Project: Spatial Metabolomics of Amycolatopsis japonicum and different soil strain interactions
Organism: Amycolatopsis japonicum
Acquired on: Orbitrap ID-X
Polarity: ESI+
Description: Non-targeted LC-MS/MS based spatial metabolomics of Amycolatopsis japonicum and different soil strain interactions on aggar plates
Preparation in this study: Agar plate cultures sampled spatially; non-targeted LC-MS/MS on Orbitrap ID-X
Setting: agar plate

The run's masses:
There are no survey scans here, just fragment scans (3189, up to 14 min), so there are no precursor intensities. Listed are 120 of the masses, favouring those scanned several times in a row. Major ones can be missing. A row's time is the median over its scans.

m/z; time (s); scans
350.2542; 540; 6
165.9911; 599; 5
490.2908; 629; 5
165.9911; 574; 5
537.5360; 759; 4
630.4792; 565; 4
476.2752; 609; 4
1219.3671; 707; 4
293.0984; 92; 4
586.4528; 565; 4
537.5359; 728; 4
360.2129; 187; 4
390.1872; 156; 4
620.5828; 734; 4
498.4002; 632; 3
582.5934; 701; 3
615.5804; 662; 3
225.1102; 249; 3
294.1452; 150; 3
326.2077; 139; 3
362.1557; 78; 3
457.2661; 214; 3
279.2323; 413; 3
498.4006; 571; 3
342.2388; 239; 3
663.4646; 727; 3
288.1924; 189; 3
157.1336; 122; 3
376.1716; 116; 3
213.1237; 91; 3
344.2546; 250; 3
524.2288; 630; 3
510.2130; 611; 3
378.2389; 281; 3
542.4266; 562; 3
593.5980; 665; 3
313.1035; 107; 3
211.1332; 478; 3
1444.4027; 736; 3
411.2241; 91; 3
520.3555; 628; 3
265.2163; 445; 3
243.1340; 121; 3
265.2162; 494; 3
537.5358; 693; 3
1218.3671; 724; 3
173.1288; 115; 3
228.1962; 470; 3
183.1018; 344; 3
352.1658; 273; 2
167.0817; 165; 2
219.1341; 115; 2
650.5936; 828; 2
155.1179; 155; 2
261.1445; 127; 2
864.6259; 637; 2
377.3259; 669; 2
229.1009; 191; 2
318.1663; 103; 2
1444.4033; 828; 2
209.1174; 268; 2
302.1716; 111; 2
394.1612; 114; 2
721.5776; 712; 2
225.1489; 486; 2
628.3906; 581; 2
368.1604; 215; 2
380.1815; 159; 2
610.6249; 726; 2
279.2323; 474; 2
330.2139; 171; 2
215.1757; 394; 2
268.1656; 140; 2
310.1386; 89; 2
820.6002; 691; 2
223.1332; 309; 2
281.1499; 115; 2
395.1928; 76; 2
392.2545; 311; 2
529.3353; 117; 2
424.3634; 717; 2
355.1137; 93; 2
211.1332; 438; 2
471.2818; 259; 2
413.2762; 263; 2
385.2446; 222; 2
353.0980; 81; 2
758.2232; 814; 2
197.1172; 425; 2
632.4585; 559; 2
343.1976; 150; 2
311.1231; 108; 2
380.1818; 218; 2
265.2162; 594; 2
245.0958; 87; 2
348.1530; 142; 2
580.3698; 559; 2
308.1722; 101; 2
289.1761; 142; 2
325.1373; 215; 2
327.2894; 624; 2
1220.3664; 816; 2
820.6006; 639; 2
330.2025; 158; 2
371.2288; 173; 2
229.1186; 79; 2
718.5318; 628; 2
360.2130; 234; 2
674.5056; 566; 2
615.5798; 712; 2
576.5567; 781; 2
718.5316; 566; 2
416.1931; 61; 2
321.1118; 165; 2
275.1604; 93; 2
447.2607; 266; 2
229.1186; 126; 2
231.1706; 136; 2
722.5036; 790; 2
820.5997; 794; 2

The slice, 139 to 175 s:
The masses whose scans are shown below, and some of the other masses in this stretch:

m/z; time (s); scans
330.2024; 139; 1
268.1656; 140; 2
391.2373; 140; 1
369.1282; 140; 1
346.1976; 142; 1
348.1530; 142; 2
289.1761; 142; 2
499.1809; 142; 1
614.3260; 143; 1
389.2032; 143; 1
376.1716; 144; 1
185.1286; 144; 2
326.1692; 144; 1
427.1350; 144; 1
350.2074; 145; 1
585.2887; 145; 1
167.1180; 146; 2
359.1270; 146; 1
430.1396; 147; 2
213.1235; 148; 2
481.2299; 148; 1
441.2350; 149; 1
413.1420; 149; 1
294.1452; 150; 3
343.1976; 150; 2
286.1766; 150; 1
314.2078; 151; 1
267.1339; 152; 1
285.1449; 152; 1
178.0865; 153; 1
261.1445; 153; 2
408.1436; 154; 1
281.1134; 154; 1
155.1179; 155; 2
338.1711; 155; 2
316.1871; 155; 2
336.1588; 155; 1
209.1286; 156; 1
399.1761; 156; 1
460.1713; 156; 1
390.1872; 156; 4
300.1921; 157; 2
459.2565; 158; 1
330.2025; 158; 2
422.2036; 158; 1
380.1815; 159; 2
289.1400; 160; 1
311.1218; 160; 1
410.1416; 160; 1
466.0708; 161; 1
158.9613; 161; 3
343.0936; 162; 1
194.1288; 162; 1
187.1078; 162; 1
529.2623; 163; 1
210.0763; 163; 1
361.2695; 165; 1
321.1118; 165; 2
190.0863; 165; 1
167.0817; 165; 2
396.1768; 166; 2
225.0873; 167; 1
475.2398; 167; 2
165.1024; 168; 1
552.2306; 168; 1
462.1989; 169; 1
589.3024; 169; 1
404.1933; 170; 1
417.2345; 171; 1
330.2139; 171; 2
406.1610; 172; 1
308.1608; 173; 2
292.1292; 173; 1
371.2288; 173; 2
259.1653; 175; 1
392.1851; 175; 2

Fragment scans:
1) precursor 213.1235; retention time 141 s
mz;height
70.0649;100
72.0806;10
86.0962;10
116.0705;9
Ion formula C10H17N2O3+; adduct and structure open. Class: Carboxylic acids and derivatives.
Assigned peaks: 116.0705 C5H10NO2+ (loss of C5H7NO); 86.0962 C5H12N+ (loss of C5H5NO3); 72.0806 C4H10N+ (loss of C6H7NO3); 70.0649 C4H8N+ (loss of C6H9NO3)

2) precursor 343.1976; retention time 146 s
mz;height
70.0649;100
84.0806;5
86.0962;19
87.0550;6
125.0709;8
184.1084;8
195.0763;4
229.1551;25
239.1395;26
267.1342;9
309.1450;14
Ion formula C15H27N4O5+; adduct and structure open.
Assigned peaks: 267.1342 C13H19N2O4+ (loss of C2H8N2O); 239.1395 C12H19N2O3+ (loss of C3H8N2O2); 229.1551 C11H21N2O3+ (loss of C4H6N2O2); 195.0763 C9H11N2O3+ (loss of C6H16N2O2); 184.1084 C8H14N3O2+ (loss of C7H13NO3); 125.0709 C6H9N2O+; 87.0550 C3H7N2O+; 86.0962 C5H12N+; 84.0806 C5H10N+; 70.0649 C4H8N+

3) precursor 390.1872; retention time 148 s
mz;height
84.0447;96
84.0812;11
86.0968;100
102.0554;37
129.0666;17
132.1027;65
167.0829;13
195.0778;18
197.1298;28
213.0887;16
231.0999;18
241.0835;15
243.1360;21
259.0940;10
[M+H]+ of C16H27N3O8; a weak lead is Glu-Glu-Leu, CC(C)CC(NC(=O)C(CCC(=O)O)NC(=O)C(N)CCC(=O)O)C(=O)O or something close to it. Class: Polypeptides.
Structure candidates for C16H27N3O8 [M+H]+, most likely first: Glu-Glu-Leu, CC(C)CC(NC(=O)C(CCC(=O)O)NC(=O)C(N)CCC(=O)O)C(=O)O, p=0.34; Glu-Glu-Ile, CCC(C)C(NC(=O)C(CCC(=O)O)NC(=O)C(N)CCC(=O)O)C(=O)O, p=0.10; other, p=0.56
Assigned peaks: 243.1360 C14H17N3O+•; 241.0835 C13H11N3O2+•; 213.0887 C12H11N3O+•; 132.1027 C6H14NO2+; 129.0666 C5H9N2O2+; 102.0554 C4H8NO2+; 86.0968 C5H12N+; 84.0812 C5H10N+; 84.0447 C4H6NO+

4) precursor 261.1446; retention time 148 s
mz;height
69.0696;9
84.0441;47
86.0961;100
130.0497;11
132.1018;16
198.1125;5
C11H20N2O5, seen as [M+H]+. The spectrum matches gamma-Glutamylleucine, CC(C)CC(NC(=O)CCC(N)C(=O)O)C(=O)O (MSI level 2). A positional isomer or stereoisomer could give the same spectrum. Compound class: Organic acids and derivatives / Carboxylic acids and derivatives.
Assigned peaks: 198.1125 C10H16NO3+ (loss of CH5NO2); 132.1018 C6H14NO2+ (loss of C5H7NO3); 130.0497 C5H8NO3+ (loss of C6H13NO2); 86.0961 C5H12N+ (loss of C6H9NO5); 84.0441 C4H6NO+ (loss of C7H15NO4)

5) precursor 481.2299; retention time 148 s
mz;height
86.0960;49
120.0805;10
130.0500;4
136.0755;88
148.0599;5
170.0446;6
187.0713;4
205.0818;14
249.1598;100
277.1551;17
Likely formula C22H32N4O8 ([M+H]+, ion C22H33N4O8+). Class: Polypeptides.
Assigned peaks: 277.1551 C15H21N2O3+; 249.1598 C14H21N2O2+; 205.0818 C7H13N2O5+; 187.0713 C7H11N2O4+; 170.0446 C7H8NO4+; 148.0599 C5H10NO4+; 136.0755 C8H10NO+; 130.0500 C5H8NO3+; 120.0805 C8H10N+; 86.0960 C5H12N+

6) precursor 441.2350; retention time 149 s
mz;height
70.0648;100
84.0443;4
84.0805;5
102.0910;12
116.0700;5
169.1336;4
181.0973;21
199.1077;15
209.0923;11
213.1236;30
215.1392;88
Likely formula C20H32N4O7 ([M+H]+, ion C20H33N4O7+). Class: Polypeptides.
Structure candidates for C20H32N4O7 [M+H]+, most likely first: CC(C)C(NC(=O)C1CCCN1C(=O)C(CCC(=O)O)NC(=O)C1CCCN1)C(=O)O (in silico), p=0.17; CC(C)C(NC(=O)C1CCCN1C(=O)C1CCCN1C(=O)C(N)CCC(=O)O)C(=O)O (in silico), p=0.05; other, p=0.78
Assigned peaks: 215.1392 C10H19N2O3+; 213.1236 C10H17N2O3+; 209.0923 C10H13N2O3+; 199.1077 C9H15N2O3+; 181.0973 C9H13N2O2+; 169.1336 C9H17N2O+; 116.0700 C5H10NO2+; 102.0910 C5H12NO+; 84.0805 C5H10N+; 84.0443 C4H6NO+; 70.0648 C4H8N+

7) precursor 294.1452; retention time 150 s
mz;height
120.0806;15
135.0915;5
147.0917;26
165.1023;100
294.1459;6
Tentative composition C14H20N3O4+.
Assigned peaks: 294.1459 C14H20N3O4+ precursor; 165.1023 C9H13N2O+ (loss of C5H7NO3); 147.0917 C9H11N2+ (loss of C5H9NO4); 135.0915 C8H11N2+ (loss of C6H9NO4); 120.0806 C8H10N+ (loss of C6H10N2O4)

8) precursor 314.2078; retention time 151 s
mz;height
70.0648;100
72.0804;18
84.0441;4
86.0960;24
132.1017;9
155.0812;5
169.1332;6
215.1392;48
Likely formula C15H27N3O4 ([M+H]+, ion C15H28N3O4+).
Structure candidates for C15H27N3O4 [M+H]+, most likely first: Val-Pro-Val, CC(C)C(N)C(=O)N1CCCC1C(=O)NC(C(=O)O)C(C)C, p=0.22; Pro-Val-Val, CC(C)C(NC(=O)C(NC(=O)C1CCCN1)C(C)C)C(=O)O, p=0.08; Val-Val-Pro, CC(C)C(N)C(=O)NC(C(=O)N1CCCC1C(=O)O)C(C)C, p=0.06; other, p=0.64
Assigned peaks: 215.1392 C10H19N2O3+ (loss of C5H9NO); 169.1332 C9H17N2O+ (loss of C6H11NO3); 155.0812 C7H11N2O2+ (loss of C8H17NO2); 132.1017 C6H14NO2+ (loss of C9H14N2O2); 86.0960 C5H12N+; 84.0441 C4H6NO+; 72.0804 C4H10N+; 70.0648 C4H8N+

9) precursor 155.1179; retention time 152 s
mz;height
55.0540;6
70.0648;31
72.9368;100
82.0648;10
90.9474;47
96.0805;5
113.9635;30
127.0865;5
Tentative composition C8H15N2O+. Much of the strong signal is not assigned to this ion.

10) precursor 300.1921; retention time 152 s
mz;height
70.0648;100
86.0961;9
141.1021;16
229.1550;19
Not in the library, but it fragments like diprotin A (CCC(C)C(N)C(=O)N1CCCC1C(=O)NC(C(=O)O)C(C)CC) offset by -42.0470 = -C3H6. Ion C14H26N3O4+, neutral C14H25N3O4.
Assigned peaks: 229.1550 C11H21N2O3+ (loss of C3H5NO); 141.1021 C7H13N2O+ (loss of C7H13NO3); 86.0961 C5H12N+; 70.0648 C4H8N+

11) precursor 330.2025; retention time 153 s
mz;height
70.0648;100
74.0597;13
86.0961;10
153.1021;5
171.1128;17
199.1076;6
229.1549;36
Likely formula C15H27N3O5 ([M+H]+, ion C15H28N3O5+).
Structure candidates for C15H27N3O5 [M+H]+, most likely first: Thr-Pro-Ile, CCC(C)C(NC(=O)C1CCCN1C(=O)C(N)C(C)O)C(=O)O, p=0.50; Thr-Pro-Leu, CC(C)CC(NC(=O)C1CCCN1C(=O)C(N)C(C)O)C(=O)O, p=0.09; other, p=0.41
Assigned peaks: 229.1549 C11H21N2O3+ (loss of C4H7NO2); 199.1076 C9H15N2O3+ (loss of C6H13NO2); 171.1128 C8H15N2O2+ (loss of C7H13NO3); 153.1021 C8H13N2O+ (loss of C7H15NO4); 86.0961 C5H12N+; 74.0597 C3H8NO+; 70.0648 C4H8N+

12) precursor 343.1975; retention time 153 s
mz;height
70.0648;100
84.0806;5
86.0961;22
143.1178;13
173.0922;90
Likely formula C15H26N4O5 ([M+H]+, ion C15H27N4O5+). Class: Polypeptides.
Structure candidates for C15H26N4O5 [M+H]+, most likely first: CC(C)CC(NC(=O)CN)C(=O)N1CCCC1C(=O)NCC(=O)O (in silico), p=0.09; CCC(C)C(NC(=O)CN)C(=O)N1CCCC1C(=O)NCC(=O)O (in silico), p=0.04; other, p=0.87
Assigned peaks: 173.0922 C7H13N2O3+ (loss of C8H14N2O2); 143.1178 C7H15N2O+; 86.0961 C5H12N+; 84.0806 C5H10N+; 70.0648 C4H8N+

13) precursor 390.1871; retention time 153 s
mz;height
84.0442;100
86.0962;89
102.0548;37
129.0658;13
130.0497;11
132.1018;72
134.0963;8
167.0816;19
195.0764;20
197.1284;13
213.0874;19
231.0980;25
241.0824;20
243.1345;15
[M+H]+ of C16H27N3O8; a weak lead is Glu-Glu-Leu, CC(C)CC(NC(=O)C(CCC(=O)O)NC(=O)C(N)CCC(=O)O)C(=O)O or something close to it. Class: Polypeptides.
Structure candidates for C16H27N3O8 [M+H]+, most likely first: Glu-Glu-Leu, CC(C)CC(NC(=O)C(CCC(=O)O)NC(=O)C(N)CCC(=O)O)C(=O)O, p=0.34; Glu-Glu-Ile, CCC(C)C(NC(=O)C(CCC(=O)O)NC(=O)C(N)CCC(=O)O)C(=O)O, p=0.10; other, p=0.56
Assigned peaks: 243.1345 C11H19N2O4+ (loss of C5H9NO4); 241.0824 C10H13N2O5+ (loss of C6H15NO3); 231.0980 C9H15N2O5+ (loss of C7H13NO3); 213.0874 C9H13N2O4+ (loss of C7H15NO4); 197.1284 C10H17N2O2+ (loss of C6H11NO6); 195.0764 C9H11N2O3+ (loss of C7H17NO5); 167.0816 C8H11N2O2+; 134.0963 C9H12N+; 132.1018 C6H14NO2+; 130.0497 C5H8NO3+; 129.0658 C5H9N2O2+; 102.0548 C4H8NO2+; 86.0962 C5H12N+; 84.0442 C4H6NO+

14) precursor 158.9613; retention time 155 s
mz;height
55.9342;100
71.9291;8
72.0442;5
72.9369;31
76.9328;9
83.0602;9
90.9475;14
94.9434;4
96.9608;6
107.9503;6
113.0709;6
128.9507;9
Likely salt cluster ion.

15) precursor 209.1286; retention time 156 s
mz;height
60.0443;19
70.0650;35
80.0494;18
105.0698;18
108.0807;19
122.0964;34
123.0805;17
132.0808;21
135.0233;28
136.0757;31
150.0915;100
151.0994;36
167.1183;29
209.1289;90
Ion formula C11H17N2O2+; adduct and structure open.
Assigned peaks: 209.1289 C11H17N2O2+ precursor; 167.1183 C9H15N2O+ (loss of C2H2O); 151.0994 C9H13NO+•; 150.0915 C9H12NO+ (loss of C2H5NO); 136.0757 C8H10NO+ (loss of C3H7NO); 132.0808 C9H10N+ (loss of C2H7NO2); 123.0805 C8H11O+ (loss of C3H6N2O); 122.0964 C8H12N+ (loss of C3H5NO2); 108.0807 C7H10N+ (loss of C4H7NO2); 105.0698 C8H9+ (loss of C3H8N2O2); 80.0494 C5H6N+ (loss of C6H11NO2); 70.0650 C4H8N+ (loss of C7H9NO2); 60.0443 C2H6NO+ (loss of C9H11NO)

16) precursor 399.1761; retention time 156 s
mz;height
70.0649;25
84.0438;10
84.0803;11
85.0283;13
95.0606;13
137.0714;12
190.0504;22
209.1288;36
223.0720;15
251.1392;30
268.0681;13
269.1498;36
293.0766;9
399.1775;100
By mass alone: 137.0714 C7H9N2O+, 95.0606 C5H7N2+, 85.0283 C4H5O2+, 84.0803 C5H10N+, 84.0438 C4H6NO+, 70.0649 C4H8N+. Often a marker: 84.0803 (lysine or pipecolate immonium), 84.0438 (glutamate or glutamine fragment), 70.0649 (proline immonium); isomers are possible. Formula: undetermined. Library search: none.

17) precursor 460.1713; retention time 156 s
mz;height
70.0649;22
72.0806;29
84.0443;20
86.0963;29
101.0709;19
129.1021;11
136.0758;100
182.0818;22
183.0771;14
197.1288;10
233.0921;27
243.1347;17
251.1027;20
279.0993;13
[M+H]+ of C22H25N3O8; a weak lead is Tyr-Asp-Tyr, NC(Cc1ccc(O)cc1)C(=O)NC(CC(=O)O)C(=O)NC(Cc1ccc(O)cc1)C(=O)O or something close to it. Class: Polypeptides.
Structure candidates for C22H25N3O8 [M+H]+, most likely first: Tyr-Asp-Tyr, NC(Cc1ccc(O)cc1)C(=O)NC(CC(=O)O)C(=O)NC(Cc1ccc(O)cc1)C(=O)O, p=0.43; other, p=0.57
Assigned peaks: 279.0993 C16H13N3O2+•; 251.1027 C12H15N2O4+; 243.1347 C11H19N2O4+; 233.0921 C12H13N2O3+; 197.1288 C10H17N2O2+; 183.0771 C8H11N2O3+; 182.0818 C9H12NO3+; 136.0758 C8H10NO+; 129.1021 C6H13N2O+; 101.0709 C4H9N2O+; 86.0963 C5H12N+; 84.0443 C4H6NO+; 72.0806 C4H10N+; 70.0649 C4H8N+

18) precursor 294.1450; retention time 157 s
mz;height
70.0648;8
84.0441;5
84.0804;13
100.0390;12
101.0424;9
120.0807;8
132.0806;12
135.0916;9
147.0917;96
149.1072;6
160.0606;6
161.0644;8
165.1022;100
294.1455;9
Tentative composition C14H20N3O4+.
Assigned peaks: 294.1455 C14H20N3O4+ precursor; 165.1022 C9H13N2O+ (loss of C5H7NO3); 160.0606 C6H10NO4+ (loss of C8H10N2); 149.1072 C9H13N2+ (loss of C5H7NO4); 147.0917 C9H11N2+ (loss of C5H9NO4); 135.0916 C8H11N2+ (loss of C6H9NO4); 132.0806 C9H10N+ (loss of C5H10N2O4); 120.0807 C8H10N+ (loss of C6H10N2O4); 100.0390 C4H6NO2+ (loss of C10H14N2O2); 84.0804 C5H10N+; 84.0441 C4H6NO+; 70.0648 C4H8N+

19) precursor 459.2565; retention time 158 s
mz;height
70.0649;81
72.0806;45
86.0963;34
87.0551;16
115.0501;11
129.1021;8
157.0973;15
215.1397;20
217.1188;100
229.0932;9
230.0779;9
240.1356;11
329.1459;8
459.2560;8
Tentative composition C19H35N6O7+. This ion alone may not settle the call.
Assigned peaks: 459.2560 C19H35N6O7+ precursor; 329.1459 C13H21N4O6+ (loss of C6H14N2O); 240.1356 C13H20O4+•; 229.0932 C8H13N4O4+; 215.1397 C10H19N2O3+; 157.0973 C7H13N2O2+; 129.1021 C6H13N2O+; 115.0501 C4H7N2O2+; 87.0551 C3H7N2O+; 86.0963 C5H12N+; 72.0806 C4H10N+; 70.0649 C4H8N+

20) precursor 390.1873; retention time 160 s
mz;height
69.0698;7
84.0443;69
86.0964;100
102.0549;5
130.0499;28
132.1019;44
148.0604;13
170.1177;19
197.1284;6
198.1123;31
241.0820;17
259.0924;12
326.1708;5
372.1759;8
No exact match. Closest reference: gamma-Glutamylleucine, CC(C)CC(NC(=O)CCC(N)C(=O)O)C(=O)O ([M+H]+ 261.1445), shifted by +129.0426 (+C5H7NO3). Ion C16H28N3O8+, neutral C16H27N3O8. The link is tentative.
Assigned peaks: 372.1759 C16H26N3O7+ (loss of H2O); 259.0924 C10H15N2O6+ (loss of C6H13NO2); 198.1123 C10H16NO3+ (loss of C6H12N2O5); 170.1177 C9H16NO2+; 132.1019 C6H14NO2+; 130.0499 C5H8NO3+; 102.0549 C4H8NO2+; 86.0964 C5H12N+; 84.0443 C4H6NO+

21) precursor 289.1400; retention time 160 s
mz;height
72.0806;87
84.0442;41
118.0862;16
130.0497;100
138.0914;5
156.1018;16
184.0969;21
Likely formula C12H20N2O6 ([M+H]+, ion C12H21N2O6+). Class: Carboxylic acids and derivatives.
Structure candidates for C12H20N2O6 [M+H]+, most likely first: CC(=O)NC(CCC(=O)NC(C(=O)O)C(C)C)C(=O)O (in silico), p=0.22; other, p=0.78
Assigned peaks: 184.0969 C9H14NO3+ (loss of C3H7NO3); 156.1018 C8H14NO2+ (loss of C4H7NO4); 138.0914 C8H12NO+ (loss of C4H9NO5); 130.0497 C5H8NO3+ (loss of C7H13NO3); 118.0862 C5H12NO2+ (loss of C7H9NO4); 84.0442 C4H6NO+; 72.0806 C4H10N+

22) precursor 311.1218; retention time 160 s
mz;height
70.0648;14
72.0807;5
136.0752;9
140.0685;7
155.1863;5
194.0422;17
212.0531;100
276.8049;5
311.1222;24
Comes out with scan 21, and together they fit one molecule, C12H20N2O6, as [M+H]+ there and [M+Na]+ here. The ion is then C12H20N2NaO6+.
Structure candidates for C12H20N2O6 [M+Na]+, most likely first: CC(=O)NC(CCC(=O)NC(C(=O)O)C(C)C)C(=O)O (in silico), p=0.19; CCCC(NC(=O)CCC(NC(C)=O)C(=O)O)C(=O)O, p=0.08; other, p=0.73
Assigned peaks: 311.1222 C12H20N2NaO6+ precursor; 212.0531 C7H11NNaO5+ (loss of C5H9NO); 194.0422 C7H9NNaO4+ (loss of C5H11NO2); 140.0685 C5H11NNaO2+ (loss of C7H9NO4); 136.0752 C8H10NO+ (loss of C4H10NNaO5); 72.0807 C4H10N+; 70.0648 C4H8N+

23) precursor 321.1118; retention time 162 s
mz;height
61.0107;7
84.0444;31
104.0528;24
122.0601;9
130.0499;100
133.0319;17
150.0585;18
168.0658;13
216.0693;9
Likely formula C12H20N2O6S ([M+H]+, ion C12H21N2O6S+). Class: Carboxylic acids and derivatives.
Structure candidates for C12H20N2O6S [M+H]+, most likely first: CSCCC(NC(=O)CCC(NC(C)=O)C(=O)O)C(=O)O (in silico), p=0.22; other, p=0.78
Assigned peaks: 216.0693 C9H14NO3S+ (loss of C3H7NO3); 168.0658 C8H10NO3+ (loss of C4H11NO3S); 150.0585 C5H12NO2S+ (loss of C7H9NO4); 133.0319 C5H9O2S+ (loss of C7H12N2O4); 130.0499 C5H8NO3+ (loss of C7H13NO3S); 122.0601 C7H8NO+ (loss of C5H13NO5S); 104.0528 C4H10NS+; 84.0444 C4H6NO+; 61.0107 C2H5S+

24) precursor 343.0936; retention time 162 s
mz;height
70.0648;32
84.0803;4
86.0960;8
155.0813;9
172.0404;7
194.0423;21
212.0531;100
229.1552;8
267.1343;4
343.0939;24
Elutes with scan 23, and together they fit one molecule, C12H20N2O6S, as [M+H]+ there and [M+Na]+ here. The ion is then C12H20N2NaO6S+.
Structure candidates for C12H20N2O6S [M+Na]+, most likely first: CSCCC(NC(=O)CCC(NC(C)=O)C(=O)O)C(=O)O (in silico), p=0.20; CSCCC(NC(=O)C(CCC(=O)O)NC(C)=O)C(=O)O (in silico), p=0.03; other, p=0.77
Assigned peaks: 343.0939 C12H20N2NaO6S+ precursor; 212.0531 C7H11NNaO5+ (loss of C5H9NOS); 194.0423 C7H9NNaO4+ (loss of C5H11NO2S); 172.0404 C5H11NNaO2S+ (loss of C7H9NO4); 155.0813 C7H11N2O2+ (loss of C5H9NaO4S); 86.0960 C5H12N+; 84.0803 C5H10N+; 70.0648 C4H8N+

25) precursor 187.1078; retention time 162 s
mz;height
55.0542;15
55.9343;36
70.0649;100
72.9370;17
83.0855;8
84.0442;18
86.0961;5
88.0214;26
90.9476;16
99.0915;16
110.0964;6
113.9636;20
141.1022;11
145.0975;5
Tentative composition C8H15N2O3+. This ion alone may not settle the call.
Assigned peaks: 145.0975 C6H13N2O2+ (loss of C2H2O); 141.1022 C7H13N2O+ (loss of CH2O2); 110.0964 C7H12N+ (loss of CH3NO3); 99.0915 C5H11N2+ (loss of C3H4O3); 86.0961 C5H12N+ (loss of C3H3NO3); 84.0442 C4H6NO+ (loss of C4H9NO2); 83.0855 C6H11+ (loss of C2H4N2O3); 70.0649 C4H8N+ (loss of C4H7NO3); 55.0542 C4H7+ (loss of C4H8N2O3)

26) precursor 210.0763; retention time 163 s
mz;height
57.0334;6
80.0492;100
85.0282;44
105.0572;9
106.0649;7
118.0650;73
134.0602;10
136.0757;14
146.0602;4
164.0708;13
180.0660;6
Ion formula C10H12NO4+; adduct and structure open.
Assigned peaks: 180.0660 C9H10NO3+ (loss of CH2O); 164.0708 C9H10NO2+ (loss of CH2O2); 146.0602 C9H8NO+ (loss of CH2O2 + H2O); 136.0757 C8H10NO+ (loss of C2H2O3); 134.0602 C8H8NO+ (loss of C2H4O3); 118.0650 C8H8N+ (loss of C2H4O4); 106.0649 C7H8N+ (loss of C3H4O4); 85.0282 C4H5O2+ (loss of C6H7NO2); 80.0492 C5H6N+ (loss of C5H6O4); 57.0334 C3H5O+ (loss of C7H7NO3)

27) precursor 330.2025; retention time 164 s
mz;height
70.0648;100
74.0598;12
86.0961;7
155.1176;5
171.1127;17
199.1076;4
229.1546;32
Likely formula C15H27N3O5 ([M+H]+, ion C15H28N3O5+).
Structure candidates for C15H27N3O5 [M+H]+, most likely first: Thr-Pro-Ile, CCC(C)C(NC(=O)C1CCCN1C(=O)C(N)C(C)O)C(=O)O, p=0.50; Thr-Pro-Leu, CC(C)CC(NC(=O)C1CCCN1C(=O)C(N)C(C)O)C(=O)O, p=0.09; other, p=0.41
Assigned peaks: 229.1546 C11H21N2O3+ (loss of C4H7NO2); 199.1076 C9H15N2O3+ (loss of C6H13NO2); 171.1127 C8H15N2O2+ (loss of C7H13NO3); 155.1176 C8H15N2O+ (loss of C7H13NO4); 86.0961 C5H12N+; 74.0598 C3H8NO+; 70.0648 C4H8N+

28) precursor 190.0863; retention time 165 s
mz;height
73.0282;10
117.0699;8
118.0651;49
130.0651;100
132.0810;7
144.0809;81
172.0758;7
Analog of Indolelactic acid (O=C(O)C(O)Cc1c[nH]c2ccccc12); mass difference -15.9949, -O. Ion C11H12NO2+, neutral C11H11NO2. Most simply one oxygen fewer (a deoxy form), position undetermined. Treat the relationship as a lead only.
Assigned peaks: 172.0758 C11H10NO+ (loss of H2O); 144.0809 C10H10N+ (loss of CH2O2); 132.0810 C9H10N+ (loss of C2H2O2); 130.0651 C9H8N+ (loss of C2H4O2); 118.0651 C8H8N+ (loss of C3H4O2); 117.0699 C9H9+ (loss of C2H3NO2)

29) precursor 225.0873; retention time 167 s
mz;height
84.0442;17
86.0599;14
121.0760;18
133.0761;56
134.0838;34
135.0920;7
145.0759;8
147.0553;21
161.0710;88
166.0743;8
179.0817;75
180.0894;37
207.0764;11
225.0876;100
Likely formula C10H12N2O4 ([M+H]+, ion C10H13N2O4+).
Structure candidates for C10H12N2O4 [M+H]+, most likely first: 3-[5-(2-carboxyethyl)pyrazin-2-yl]propanoic acid, O=C(O)CCc1cnc(CCC(=O)O)cn1, p=0.41; other, p=0.59
Assigned peaks: 225.0876 C10H13N2O4+ precursor; 207.0764 C10H11N2O3+ (loss of H2O); 180.0894 C9H12N2O2+•; 179.0817 C9H11N2O2+ (loss of CH2O2); 161.0710 C9H9N2O+ (loss of CH2O2 + H2O); 147.0553 C8H7N2O+ (loss of C2H6O3); 145.0759 C9H9N2+ (loss of CH4O4); 135.0920 C8H11N2+ (loss of C2H2O4); 134.0838 C8H10N2+•; 133.0761 C8H9N2+ (loss of C2H4O4); 121.0760 C7H9N2+ (loss of C3H4O4); 86.0599 C4H8NO+ (loss of C6H5NO3); 84.0442 C4H6NO+ (loss of C6H7NO3)

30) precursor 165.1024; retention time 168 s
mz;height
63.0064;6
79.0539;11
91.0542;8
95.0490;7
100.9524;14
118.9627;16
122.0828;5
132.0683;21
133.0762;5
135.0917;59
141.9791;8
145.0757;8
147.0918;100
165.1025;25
Ion formula C9H13N2O+; adduct and structure open. May be an in-source fragment.
Assigned peaks: 165.1025 C9H13N2O+ precursor; 147.0918 C9H11N2+ (loss of H2O); 135.0917 C8H11N2+ (loss of CH2O); 133.0762 C8H9N2+ (loss of CH4O); 132.0683 C8H8N2+•; 95.0490 C6H7O+ (loss of C3H6N2); 91.0542 C7H7+ (loss of C2H6N2O); 79.0539 C6H7+ (loss of C3H6N2O)

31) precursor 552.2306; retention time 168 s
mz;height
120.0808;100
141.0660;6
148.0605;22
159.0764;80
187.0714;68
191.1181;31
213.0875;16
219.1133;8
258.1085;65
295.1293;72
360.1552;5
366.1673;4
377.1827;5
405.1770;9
Tentative composition C24H34N5O10+.
Assigned peaks: 405.1770 C19H25N4O6+ (loss of C5H9NO4); 360.1552 C18H22N3O5+ (loss of C6H12N2O5); 295.1293 C14H19N2O5+; 258.1085 C10H16N3O5+; 219.1133 C12H15N2O2+; 213.0875 C9H13N2O4+; 191.1181 C11H15N2O+; 187.0714 C7H11N2O4+; 159.0764 C6H11N2O3+; 148.0605 C5H10NO4+; 141.0660 C6H9N2O2+; 120.0808 C8H10N+

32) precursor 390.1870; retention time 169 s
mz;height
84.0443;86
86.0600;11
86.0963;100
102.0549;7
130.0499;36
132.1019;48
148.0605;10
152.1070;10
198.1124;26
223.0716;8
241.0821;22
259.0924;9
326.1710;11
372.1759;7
Likely formula C16H27N3O8 ([M+H]+, ion C16H28N3O8+). Class: Carboxylic acids and derivatives.
Assigned peaks: 372.1759 C16H26N3O7+ (loss of H2O); 326.1710 C15H24N3O5+ (loss of CH2O2 + H2O); 259.0924 C10H15N2O6+ (loss of C6H13NO2); 241.0821 C10H13N2O5+ (loss of C6H15NO3); 198.1124 C10H16NO3+ (loss of C6H12N2O5); 152.1070 C9H14NO+; 148.0605 C5H10NO4+; 132.1019 C6H14NO2+; 130.0499 C5H8NO3+; 102.0549 C4H8NO2+; 86.0963 C5H12N+; 86.0600 C4H8NO+; 84.0443 C4H6NO+

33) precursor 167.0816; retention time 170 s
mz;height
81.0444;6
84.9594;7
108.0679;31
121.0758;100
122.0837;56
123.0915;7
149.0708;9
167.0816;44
Likely formula C8H10N2O2 ([M+H]+, ion C8H11N2O2+).
Assigned peaks: 167.0816 C8H11N2O2+ precursor; 149.0708 C8H9N2O+ (loss of H2O); 123.0915 C7H11N2+ (loss of CO2); 122.0837 C7H10N2+•; 121.0758 C7H9N2+ (loss of CH2O2); 108.0679 C6H8N2+•; 81.0444 C4H5N2+ (loss of C4H6O2)

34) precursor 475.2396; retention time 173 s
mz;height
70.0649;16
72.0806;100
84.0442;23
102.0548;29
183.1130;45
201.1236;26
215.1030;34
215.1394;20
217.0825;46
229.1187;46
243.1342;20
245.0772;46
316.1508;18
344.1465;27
Likely formula C20H34N4O9 ([M+H]+, ion C20H35N4O9+).
Structure candidates for C20H34N4O9 [M+H]+, most likely first: CC(C)CC(NC(=O)C(CCC(=O)O)NC(=O)C(CC(=O)O)NC(=O)C(N)C(C)C)C(=O)O (in silico), p=0.05; CCC(C)C(NC(=O)C(CCC(=O)O)NC(=O)C(CC(=O)O)NC(=O)C(N)C(C)C)C(=O)O (in silico), p=0.05; other, p=0.90
Assigned peaks: 316.1508 C13H22N3O6+ (loss of C7H13NO3); 245.0772 C9H13N2O6+; 243.1342 C11H19N2O4+; 229.1187 C10H17N2O4+; 217.0825 C8H13N2O5+; 215.1394 C10H19N2O3+; 215.1030 C9H15N2O4+; 201.1236 C9H17N2O3+; 183.1130 C9H15N2O2+; 102.0548 C4H8NO2+; 84.0442 C4H6NO+; 72.0806 C4H10N+; 70.0649 C4H8N+

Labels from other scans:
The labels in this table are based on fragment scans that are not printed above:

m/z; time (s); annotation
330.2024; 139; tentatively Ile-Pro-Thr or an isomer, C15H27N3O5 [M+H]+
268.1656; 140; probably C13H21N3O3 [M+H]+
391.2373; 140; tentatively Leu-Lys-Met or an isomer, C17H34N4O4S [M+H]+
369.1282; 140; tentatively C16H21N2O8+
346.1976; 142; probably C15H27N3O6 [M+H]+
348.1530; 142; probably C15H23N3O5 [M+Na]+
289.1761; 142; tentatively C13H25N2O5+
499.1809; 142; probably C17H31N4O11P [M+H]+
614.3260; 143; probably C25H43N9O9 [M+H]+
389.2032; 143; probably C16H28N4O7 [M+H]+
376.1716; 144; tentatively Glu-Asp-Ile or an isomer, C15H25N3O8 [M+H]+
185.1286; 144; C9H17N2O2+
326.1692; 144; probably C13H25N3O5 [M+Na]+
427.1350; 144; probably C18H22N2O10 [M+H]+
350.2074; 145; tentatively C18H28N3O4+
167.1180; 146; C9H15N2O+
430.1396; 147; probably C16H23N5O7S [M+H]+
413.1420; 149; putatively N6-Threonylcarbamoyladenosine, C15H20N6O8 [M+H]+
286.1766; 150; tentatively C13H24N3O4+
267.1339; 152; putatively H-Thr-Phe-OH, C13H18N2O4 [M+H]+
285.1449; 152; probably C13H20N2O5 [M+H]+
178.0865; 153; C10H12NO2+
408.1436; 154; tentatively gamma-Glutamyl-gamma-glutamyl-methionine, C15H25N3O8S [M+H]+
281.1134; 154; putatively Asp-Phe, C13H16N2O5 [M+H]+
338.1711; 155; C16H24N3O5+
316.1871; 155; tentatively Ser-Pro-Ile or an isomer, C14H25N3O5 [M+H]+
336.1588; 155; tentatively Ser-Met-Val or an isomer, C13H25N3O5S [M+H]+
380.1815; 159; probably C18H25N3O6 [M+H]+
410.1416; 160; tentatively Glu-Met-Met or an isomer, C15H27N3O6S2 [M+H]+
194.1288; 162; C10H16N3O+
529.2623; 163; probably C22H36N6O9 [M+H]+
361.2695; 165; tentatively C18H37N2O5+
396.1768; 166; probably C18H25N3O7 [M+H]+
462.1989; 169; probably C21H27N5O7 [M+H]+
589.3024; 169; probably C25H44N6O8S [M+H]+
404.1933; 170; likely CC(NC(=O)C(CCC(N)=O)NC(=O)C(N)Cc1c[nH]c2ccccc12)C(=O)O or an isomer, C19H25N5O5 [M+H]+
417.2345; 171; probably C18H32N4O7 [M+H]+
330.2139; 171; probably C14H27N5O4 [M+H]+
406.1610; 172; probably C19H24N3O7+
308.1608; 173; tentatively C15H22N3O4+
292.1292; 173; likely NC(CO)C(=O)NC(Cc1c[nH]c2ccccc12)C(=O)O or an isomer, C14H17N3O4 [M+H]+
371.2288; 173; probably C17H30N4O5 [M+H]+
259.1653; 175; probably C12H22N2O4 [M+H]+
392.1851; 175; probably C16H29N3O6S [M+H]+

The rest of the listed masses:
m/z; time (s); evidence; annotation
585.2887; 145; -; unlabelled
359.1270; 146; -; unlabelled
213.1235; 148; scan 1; C10H17N2O3+
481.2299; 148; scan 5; probably C22H32N4O8 [M+H]+
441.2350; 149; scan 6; probably C20H32N4O7 [M+H]+
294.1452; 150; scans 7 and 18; tentatively C14H20N3O4+
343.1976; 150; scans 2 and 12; probably C15H26N4O5 [M+H]+
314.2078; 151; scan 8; probably C15H27N3O4 [M+H]+
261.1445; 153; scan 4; putatively gamma-Glutamylleucine or an isomer, C11H20N2O5 [M+H]+
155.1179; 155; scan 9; tentatively C8H15N2O+ (the spectrum may be mixed)
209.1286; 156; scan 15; C11H17N2O2+
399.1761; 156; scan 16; unlabelled
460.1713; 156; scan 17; tentatively Tyr-Asp-Tyr or an isomer, C22H25N3O8 [M+H]+
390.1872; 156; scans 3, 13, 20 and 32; tentatively Glu-Glu-Leu or an isomer, C16H27N3O8 [M+H]+
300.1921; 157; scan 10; C14H26N3O4+
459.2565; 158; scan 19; tentatively C19H35N6O7+
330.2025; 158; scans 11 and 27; probably C15H27N3O5 [M+H]+
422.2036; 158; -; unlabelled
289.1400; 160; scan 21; probably C12H20N2O6 [M+H]+
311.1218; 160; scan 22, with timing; probably [M+Na]+ of the molecule that gives 289.1400 (C12H20N2O6)
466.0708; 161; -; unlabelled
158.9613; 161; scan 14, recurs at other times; probably a salt cluster ion (perhaps background, or a peak's tail)
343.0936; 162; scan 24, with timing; probably [M+Na]+ of the molecule that gives 321.1118 (C12H20N2O6S)
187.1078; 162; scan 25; tentatively C8H15N2O3+
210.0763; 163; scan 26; C10H12NO4+
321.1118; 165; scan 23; probably C12H20N2O6S [M+H]+
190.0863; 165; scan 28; C11H12NO2+
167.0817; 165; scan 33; probably C8H10N2O2 [M+H]+
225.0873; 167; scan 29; probably C10H12N2O4 [M+H]+
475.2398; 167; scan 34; probably C20H34N4O9 [M+H]+
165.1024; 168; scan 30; C9H13N2O+
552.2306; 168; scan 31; tentatively C24H34N5O10+

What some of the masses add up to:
- At 160 s, 2 masses probably come from one molecule, C12H20N2O6: 289.1400 [M+H]+ and 311.1218 [M+Na]+.
- At 165 s, 2 masses probably come from one molecule, C12H20N2O6S: 321.1118 [M+H]+ and 343.0936 [M+Na]+.